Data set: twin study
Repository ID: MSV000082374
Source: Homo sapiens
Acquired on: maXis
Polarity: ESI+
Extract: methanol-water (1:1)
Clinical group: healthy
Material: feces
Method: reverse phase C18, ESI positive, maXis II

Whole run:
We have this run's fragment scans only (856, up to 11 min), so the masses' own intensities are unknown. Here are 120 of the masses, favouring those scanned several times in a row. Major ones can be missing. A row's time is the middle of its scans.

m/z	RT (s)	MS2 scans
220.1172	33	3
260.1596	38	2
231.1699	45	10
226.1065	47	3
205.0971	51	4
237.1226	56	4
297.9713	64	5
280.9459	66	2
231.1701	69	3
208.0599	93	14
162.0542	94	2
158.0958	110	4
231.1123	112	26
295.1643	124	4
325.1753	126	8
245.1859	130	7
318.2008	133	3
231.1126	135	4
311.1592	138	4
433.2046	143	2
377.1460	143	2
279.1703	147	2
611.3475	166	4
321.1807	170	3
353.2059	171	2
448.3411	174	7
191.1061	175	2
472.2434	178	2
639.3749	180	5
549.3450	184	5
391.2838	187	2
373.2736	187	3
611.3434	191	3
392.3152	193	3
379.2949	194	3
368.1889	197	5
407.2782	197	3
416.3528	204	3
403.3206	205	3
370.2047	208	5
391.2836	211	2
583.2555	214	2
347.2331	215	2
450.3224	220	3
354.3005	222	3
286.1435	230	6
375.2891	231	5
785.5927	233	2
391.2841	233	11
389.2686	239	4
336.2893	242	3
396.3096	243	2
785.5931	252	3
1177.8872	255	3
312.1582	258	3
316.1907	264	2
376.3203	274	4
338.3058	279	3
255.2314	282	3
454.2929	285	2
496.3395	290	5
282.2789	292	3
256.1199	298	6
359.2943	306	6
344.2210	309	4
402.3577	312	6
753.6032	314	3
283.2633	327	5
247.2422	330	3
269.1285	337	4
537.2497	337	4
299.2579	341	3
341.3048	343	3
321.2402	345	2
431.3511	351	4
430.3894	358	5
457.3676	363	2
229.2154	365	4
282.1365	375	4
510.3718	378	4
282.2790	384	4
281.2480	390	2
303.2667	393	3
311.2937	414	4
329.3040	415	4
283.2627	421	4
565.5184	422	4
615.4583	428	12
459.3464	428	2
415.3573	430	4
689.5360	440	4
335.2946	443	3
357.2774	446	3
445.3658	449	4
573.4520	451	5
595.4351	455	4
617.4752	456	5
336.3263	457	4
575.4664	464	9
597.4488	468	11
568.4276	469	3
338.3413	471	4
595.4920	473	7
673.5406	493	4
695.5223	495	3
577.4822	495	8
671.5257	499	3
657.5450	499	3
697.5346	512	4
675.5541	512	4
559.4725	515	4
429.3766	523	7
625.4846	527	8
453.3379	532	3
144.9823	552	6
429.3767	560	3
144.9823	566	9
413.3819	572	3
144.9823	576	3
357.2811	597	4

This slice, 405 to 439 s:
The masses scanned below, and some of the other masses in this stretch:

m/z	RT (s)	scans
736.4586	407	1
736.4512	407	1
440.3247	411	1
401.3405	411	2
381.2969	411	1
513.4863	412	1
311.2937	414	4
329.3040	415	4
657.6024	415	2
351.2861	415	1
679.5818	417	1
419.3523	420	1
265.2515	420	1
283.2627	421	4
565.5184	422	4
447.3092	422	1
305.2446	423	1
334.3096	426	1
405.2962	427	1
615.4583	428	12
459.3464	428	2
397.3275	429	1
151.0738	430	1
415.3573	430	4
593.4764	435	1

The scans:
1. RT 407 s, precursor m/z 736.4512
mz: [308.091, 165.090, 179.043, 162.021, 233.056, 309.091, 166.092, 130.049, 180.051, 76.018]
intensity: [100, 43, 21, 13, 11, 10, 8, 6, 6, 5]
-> Likely formula C39H65N3O8S ([M+H]+, ion C39H66N3O8S+). (p = 0.87)

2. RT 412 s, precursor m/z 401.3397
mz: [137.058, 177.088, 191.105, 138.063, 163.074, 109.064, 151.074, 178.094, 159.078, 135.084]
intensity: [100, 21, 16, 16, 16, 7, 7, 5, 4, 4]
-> Likely formula C27H44O2 ([M+H]+, ion C27H45O2+). A better scan would help confirm this. (p = 0.73).
Chance of each structure for C27H44O2 [M+H]+:
  CC(=CCCC(C)CCCC1(C)CCc2cc(O)cc(C)c2O1)CCCC(C)C: 16%
  2,8-dimethyl-2-(4,8,12-trimethyltridecyl)chromen-6-ol, Cc1cc(O)cc2c1OC(C)(CCCC(C)CCCC(C)CCCC(C)C)C=C2: 16%
  CC(=CCCC1(C)CCc2cc(O)cc(C)c2O1)CCCC(C)CCCC(C)C: 8%
  CC(C)=CCCC(C)CCCC(C)CCCC1(C)CCc2cc(O)cc(C)c2O1: 5%
  2,8-dimethyl-2-(2,8,12-trimethyltridecyl)chromen-6-ol, Cc1cc(O)cc2c1OC(C)(CC(C)CCCCCC(C)CCCC(C)C)C=C2: 4%
  something else: 51%

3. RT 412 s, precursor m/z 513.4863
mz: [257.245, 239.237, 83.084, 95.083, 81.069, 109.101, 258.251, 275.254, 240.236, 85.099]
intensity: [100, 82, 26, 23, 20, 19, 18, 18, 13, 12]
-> Ion formula probably C32H65O4+. A better scan would help confirm this. (p = 0.84)

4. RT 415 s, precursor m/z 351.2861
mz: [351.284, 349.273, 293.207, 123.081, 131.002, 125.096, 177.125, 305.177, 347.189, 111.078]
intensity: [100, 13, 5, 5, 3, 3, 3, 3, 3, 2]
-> Ion formula probably C20H40NaO3+.

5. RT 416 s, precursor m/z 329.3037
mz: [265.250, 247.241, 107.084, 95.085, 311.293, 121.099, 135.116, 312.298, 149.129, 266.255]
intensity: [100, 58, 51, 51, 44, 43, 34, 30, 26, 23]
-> Neutral losses: H2O to 311.293. Composition C20H41O3+; not identified further. A better scan would help confirm this. (p = 0.95)

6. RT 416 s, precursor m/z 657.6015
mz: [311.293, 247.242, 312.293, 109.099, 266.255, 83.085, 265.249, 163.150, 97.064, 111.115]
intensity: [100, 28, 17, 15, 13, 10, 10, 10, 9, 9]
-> Ion formula probably C40H81O6+. (p = 0.75)

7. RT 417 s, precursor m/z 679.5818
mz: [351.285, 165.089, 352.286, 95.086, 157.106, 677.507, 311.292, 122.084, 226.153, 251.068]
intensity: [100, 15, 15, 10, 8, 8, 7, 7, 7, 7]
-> Composition C40H80NaO6+; not identified further. A better scan would help confirm this. (p = 0.91)

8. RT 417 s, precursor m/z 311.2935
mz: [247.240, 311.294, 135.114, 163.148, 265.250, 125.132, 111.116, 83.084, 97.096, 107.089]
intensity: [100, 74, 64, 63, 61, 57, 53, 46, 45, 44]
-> Neutral losses: C2H6O to 265.250. Composition C20H39O2+; not identified further. A better scan would help confirm this. Some main peaks are unassigned, so the spectrum may be mixed.

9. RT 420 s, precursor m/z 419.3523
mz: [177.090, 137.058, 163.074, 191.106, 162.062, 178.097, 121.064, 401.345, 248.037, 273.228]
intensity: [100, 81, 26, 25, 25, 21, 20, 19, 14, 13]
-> Likely formula C27H46O3 ([M+H]+, ion C27H47O3+).

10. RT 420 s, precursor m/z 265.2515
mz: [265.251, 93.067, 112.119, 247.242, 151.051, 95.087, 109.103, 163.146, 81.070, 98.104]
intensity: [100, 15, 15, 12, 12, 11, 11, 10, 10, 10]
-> Composition C18H33O+; not identified further. A better scan would help confirm this.

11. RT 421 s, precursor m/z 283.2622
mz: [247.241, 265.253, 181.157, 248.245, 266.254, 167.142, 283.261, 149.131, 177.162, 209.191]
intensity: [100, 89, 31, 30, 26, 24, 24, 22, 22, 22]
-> Neutral losses: 2 H2O to 247.241. Likely formula C18H34O2 ([M+H]+, ion C18H35O2+). A better scan would help confirm this. (p = 0.78)

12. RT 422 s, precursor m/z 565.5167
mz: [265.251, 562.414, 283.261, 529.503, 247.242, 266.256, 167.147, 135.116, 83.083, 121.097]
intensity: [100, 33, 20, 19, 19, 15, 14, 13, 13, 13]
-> Comes out with scan 11, and the two masses fit one molecule, C18H34O2, as [M+H]+ there and [2M+H]+ here. So this ion is probably C36H69O4+.

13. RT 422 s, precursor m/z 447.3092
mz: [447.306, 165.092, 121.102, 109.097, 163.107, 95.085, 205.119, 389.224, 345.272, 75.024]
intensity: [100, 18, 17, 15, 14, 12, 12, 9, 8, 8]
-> Low-mass fragments fit 95.085 C7H11+. No formula scored well. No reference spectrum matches.

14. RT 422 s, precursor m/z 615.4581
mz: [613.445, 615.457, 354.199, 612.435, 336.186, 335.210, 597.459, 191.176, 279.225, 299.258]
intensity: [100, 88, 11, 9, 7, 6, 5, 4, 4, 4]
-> Ion formula probably C36H64NaO6+.

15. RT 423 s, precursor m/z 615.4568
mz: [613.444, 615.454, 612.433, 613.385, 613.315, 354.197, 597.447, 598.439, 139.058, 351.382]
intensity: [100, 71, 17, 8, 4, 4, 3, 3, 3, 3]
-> Ion formula probably C36H64NaO6+. A better scan would help confirm this.

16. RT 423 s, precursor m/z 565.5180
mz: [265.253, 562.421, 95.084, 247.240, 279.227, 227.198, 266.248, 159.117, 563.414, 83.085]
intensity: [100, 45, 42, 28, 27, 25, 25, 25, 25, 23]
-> Appears at about the same time as scan 11, and together they fit one molecule, C18H34O2, as [M+H]+ there and [2M+H]+ here. The ion is then C36H69O4+.

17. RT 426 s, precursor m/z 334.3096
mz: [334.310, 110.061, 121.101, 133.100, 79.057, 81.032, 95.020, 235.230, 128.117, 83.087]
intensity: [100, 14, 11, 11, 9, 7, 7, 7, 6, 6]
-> Ion formula probably C22H40NO+. A better scan would help confirm this.

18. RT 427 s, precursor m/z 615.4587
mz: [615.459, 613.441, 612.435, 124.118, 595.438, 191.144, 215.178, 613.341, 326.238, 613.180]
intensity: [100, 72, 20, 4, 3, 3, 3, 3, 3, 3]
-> Ion formula probably C36H64NaO6+.

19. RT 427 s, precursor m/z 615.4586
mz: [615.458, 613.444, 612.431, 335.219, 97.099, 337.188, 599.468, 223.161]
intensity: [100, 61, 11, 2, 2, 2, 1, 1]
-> Ion formula probably C36H64NaO6+.

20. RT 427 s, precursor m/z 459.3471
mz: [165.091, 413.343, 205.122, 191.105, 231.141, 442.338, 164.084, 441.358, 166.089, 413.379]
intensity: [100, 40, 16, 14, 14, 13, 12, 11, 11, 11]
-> Likely formula C29H46O4 ([M+H]+, ion C29H47O4+). A better scan would help confirm this. (p = 0.71)

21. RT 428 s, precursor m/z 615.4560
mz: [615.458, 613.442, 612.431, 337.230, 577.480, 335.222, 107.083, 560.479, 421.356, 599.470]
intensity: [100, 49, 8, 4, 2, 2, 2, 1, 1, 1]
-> Likely formula C36H64O6 ([M+Na]+, ion C36H64NaO6+).

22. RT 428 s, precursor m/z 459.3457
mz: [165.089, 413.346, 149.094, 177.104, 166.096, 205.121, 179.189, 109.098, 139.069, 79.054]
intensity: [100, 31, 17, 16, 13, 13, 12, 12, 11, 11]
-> Composition C29H47O4+; not identified further. A better scan would help confirm this. Some main peaks are unassigned, so the spectrum may be mixed.

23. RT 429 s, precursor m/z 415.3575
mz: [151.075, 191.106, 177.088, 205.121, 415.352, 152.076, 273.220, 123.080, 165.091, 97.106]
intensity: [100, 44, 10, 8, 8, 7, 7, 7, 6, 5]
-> Ion formula probably C28H47O2+. (p = 0.87). Class: Prenol lipids.
Chance of each structure for C28H46O2 [M+H]+:
  CC(C)=CCCC(C)CCCC(C)CCCC1(C)CCc2cc(O)c(C)c(C)c2O1: 28%
  CC(C)=CCCC(C)CCCC(C)CCCC1(C)CCc2c(C)c(O)cc(C)c2O1: 13%
  something else: 59%

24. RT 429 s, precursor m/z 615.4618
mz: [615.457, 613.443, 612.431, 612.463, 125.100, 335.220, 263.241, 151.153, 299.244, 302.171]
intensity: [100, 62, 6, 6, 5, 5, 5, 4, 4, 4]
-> Ion formula probably C36H64NaO6+. A better scan would help confirm this.

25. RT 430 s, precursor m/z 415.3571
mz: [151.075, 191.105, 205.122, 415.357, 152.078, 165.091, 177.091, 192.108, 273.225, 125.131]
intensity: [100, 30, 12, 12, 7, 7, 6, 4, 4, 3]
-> Ion formula probably C28H47O2+. (p = 0.87). Class: Prenol lipids.
Chance of each structure for C28H46O2 [M+H]+:
  CC(C)=CCCC(C)CCCC(C)CCCC1(C)CCc2cc(O)c(C)c(C)c2O1: 28%
  CC(C)=CCCC(C)CCCC(C)CCCC1(C)CCc2c(C)c(O)cc(C)c2O1: 13%
  something else: 59%

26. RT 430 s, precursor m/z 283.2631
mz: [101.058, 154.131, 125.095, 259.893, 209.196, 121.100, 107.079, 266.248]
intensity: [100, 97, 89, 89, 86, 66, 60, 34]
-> Likely formula C18H34O2 ([M+H]+, ion C18H35O2+). Some main peaks are unassigned, so the spectrum may be mixed.

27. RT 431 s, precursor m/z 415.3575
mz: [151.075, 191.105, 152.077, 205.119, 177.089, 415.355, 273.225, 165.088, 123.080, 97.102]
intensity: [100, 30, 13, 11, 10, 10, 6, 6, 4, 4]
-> Ion formula probably C28H47O2+. (p = 0.87). Class: Prenol lipids.
Chance of each structure for C28H46O2 [M+H]+:
  CC(C)=CCCC(C)CCCC(C)CCCC1(C)CCc2cc(O)c(C)c(C)c2O1: 28%
  CC(C)=CCCC(C)CCCC(C)CCCC1(C)CCc2c(C)c(O)cc(C)c2O1: 13%
  something else: 59%

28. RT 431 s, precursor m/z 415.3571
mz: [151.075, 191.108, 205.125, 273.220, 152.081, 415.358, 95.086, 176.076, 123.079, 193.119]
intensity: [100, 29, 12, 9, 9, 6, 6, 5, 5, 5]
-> Ion formula probably C28H47O2+. A better scan would help confirm this. (p = 0.81).
Chance of each structure for C28H46O2 [M+H]+:
  dehydro-gamma-tocopherol, Cc1c(O)cc2c(c1C)OC(C)(CCCC(C)CCCC(C)CCCC(C)C)C=C2: 10%
  CC(=CCCC1(C)CCc2cc(O)c(C)c(C)c2O1)CCCC(C)CCCC(C)C: 6%
  CC(C)=CCCC(C)CCCC(C)CCCC1(C)CCc2cc(O)c(C)c(C)c2O1: 6%
  CC(=CCCC(C)CCCC1(C)CCc2c(C)c(O)cc(C)c2O1)CCCC(C)C: 4%
  CC(=CCCC(C)CCCC1(C)CCc2cc(O)c(C)c(C)c2O1)CCCC(C)C: 4%
  something else: 70%

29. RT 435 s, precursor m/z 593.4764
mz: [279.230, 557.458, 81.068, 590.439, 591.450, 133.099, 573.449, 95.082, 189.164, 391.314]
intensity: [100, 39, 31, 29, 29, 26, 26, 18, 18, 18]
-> Ion formula probably C36H65O6+.

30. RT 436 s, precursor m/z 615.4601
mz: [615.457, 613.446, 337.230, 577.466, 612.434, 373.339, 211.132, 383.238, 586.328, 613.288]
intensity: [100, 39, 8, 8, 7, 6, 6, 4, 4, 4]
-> Ion formula probably C36H64NaO6+. A better scan would help confirm this.

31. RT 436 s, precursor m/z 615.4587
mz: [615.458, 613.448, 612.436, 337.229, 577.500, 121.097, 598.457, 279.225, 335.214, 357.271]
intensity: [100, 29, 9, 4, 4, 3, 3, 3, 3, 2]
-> Ion formula probably C36H64NaO6+.

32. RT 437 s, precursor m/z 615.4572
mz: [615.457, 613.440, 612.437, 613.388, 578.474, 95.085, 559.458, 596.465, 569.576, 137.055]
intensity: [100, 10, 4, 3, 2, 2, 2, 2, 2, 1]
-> Ion formula probably C36H64NaO6+. A better scan would help confirm this.

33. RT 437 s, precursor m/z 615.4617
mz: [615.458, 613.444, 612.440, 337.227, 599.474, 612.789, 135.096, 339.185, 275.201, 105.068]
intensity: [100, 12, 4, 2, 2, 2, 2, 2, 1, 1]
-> Ion formula probably C36H64NaO6+. A better scan would help confirm this.

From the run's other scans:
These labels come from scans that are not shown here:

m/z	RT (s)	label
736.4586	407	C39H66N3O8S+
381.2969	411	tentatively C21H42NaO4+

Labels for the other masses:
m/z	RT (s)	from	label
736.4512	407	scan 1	probably C39H65N3O8S [M+H]+
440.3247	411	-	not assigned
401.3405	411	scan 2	probably C27H44O2 [M+H]+
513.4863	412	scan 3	tentatively C32H65O4+
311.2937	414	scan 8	probably C20H39O2+ (the spectrum may be mixed)
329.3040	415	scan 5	probably C20H41O3+
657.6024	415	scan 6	tentatively C40H81O6+
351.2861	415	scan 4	tentatively C20H40NaO3+
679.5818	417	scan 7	probably C40H80NaO6+
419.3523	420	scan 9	probably C27H46O3 [M+H]+
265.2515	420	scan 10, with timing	probably [M+H-H2O]+ of the molecule that gives 283.2627 (C18H34O2)
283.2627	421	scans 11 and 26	probably C18H34O2 [M+H]+
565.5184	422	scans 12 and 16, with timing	probably [2M+H]+ of the molecule that gives 283.2627 (C18H34O2)
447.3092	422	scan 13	not assigned
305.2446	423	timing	probably [M+Na]+ of the molecule that gives 283.2627 (C18H34O2)
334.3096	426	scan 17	tentatively C22H40NO+
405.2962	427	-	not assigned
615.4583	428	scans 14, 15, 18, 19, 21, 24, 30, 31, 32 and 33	probably C36H64O6 [M+Na]+
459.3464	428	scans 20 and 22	probably C29H46O4 [M+H]+
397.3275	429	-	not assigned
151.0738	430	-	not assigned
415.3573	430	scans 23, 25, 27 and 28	tentatively C28H47O2+
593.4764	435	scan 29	tentatively C36H65O6+

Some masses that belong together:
- At 421 s, 4 masses probably come from one molecule, C18H34O2: 283.2627 [M+H]+, 305.2446 [M+Na]+, 265.2515 [M+H-H2O]+ and 565.5184 [2M+H]+.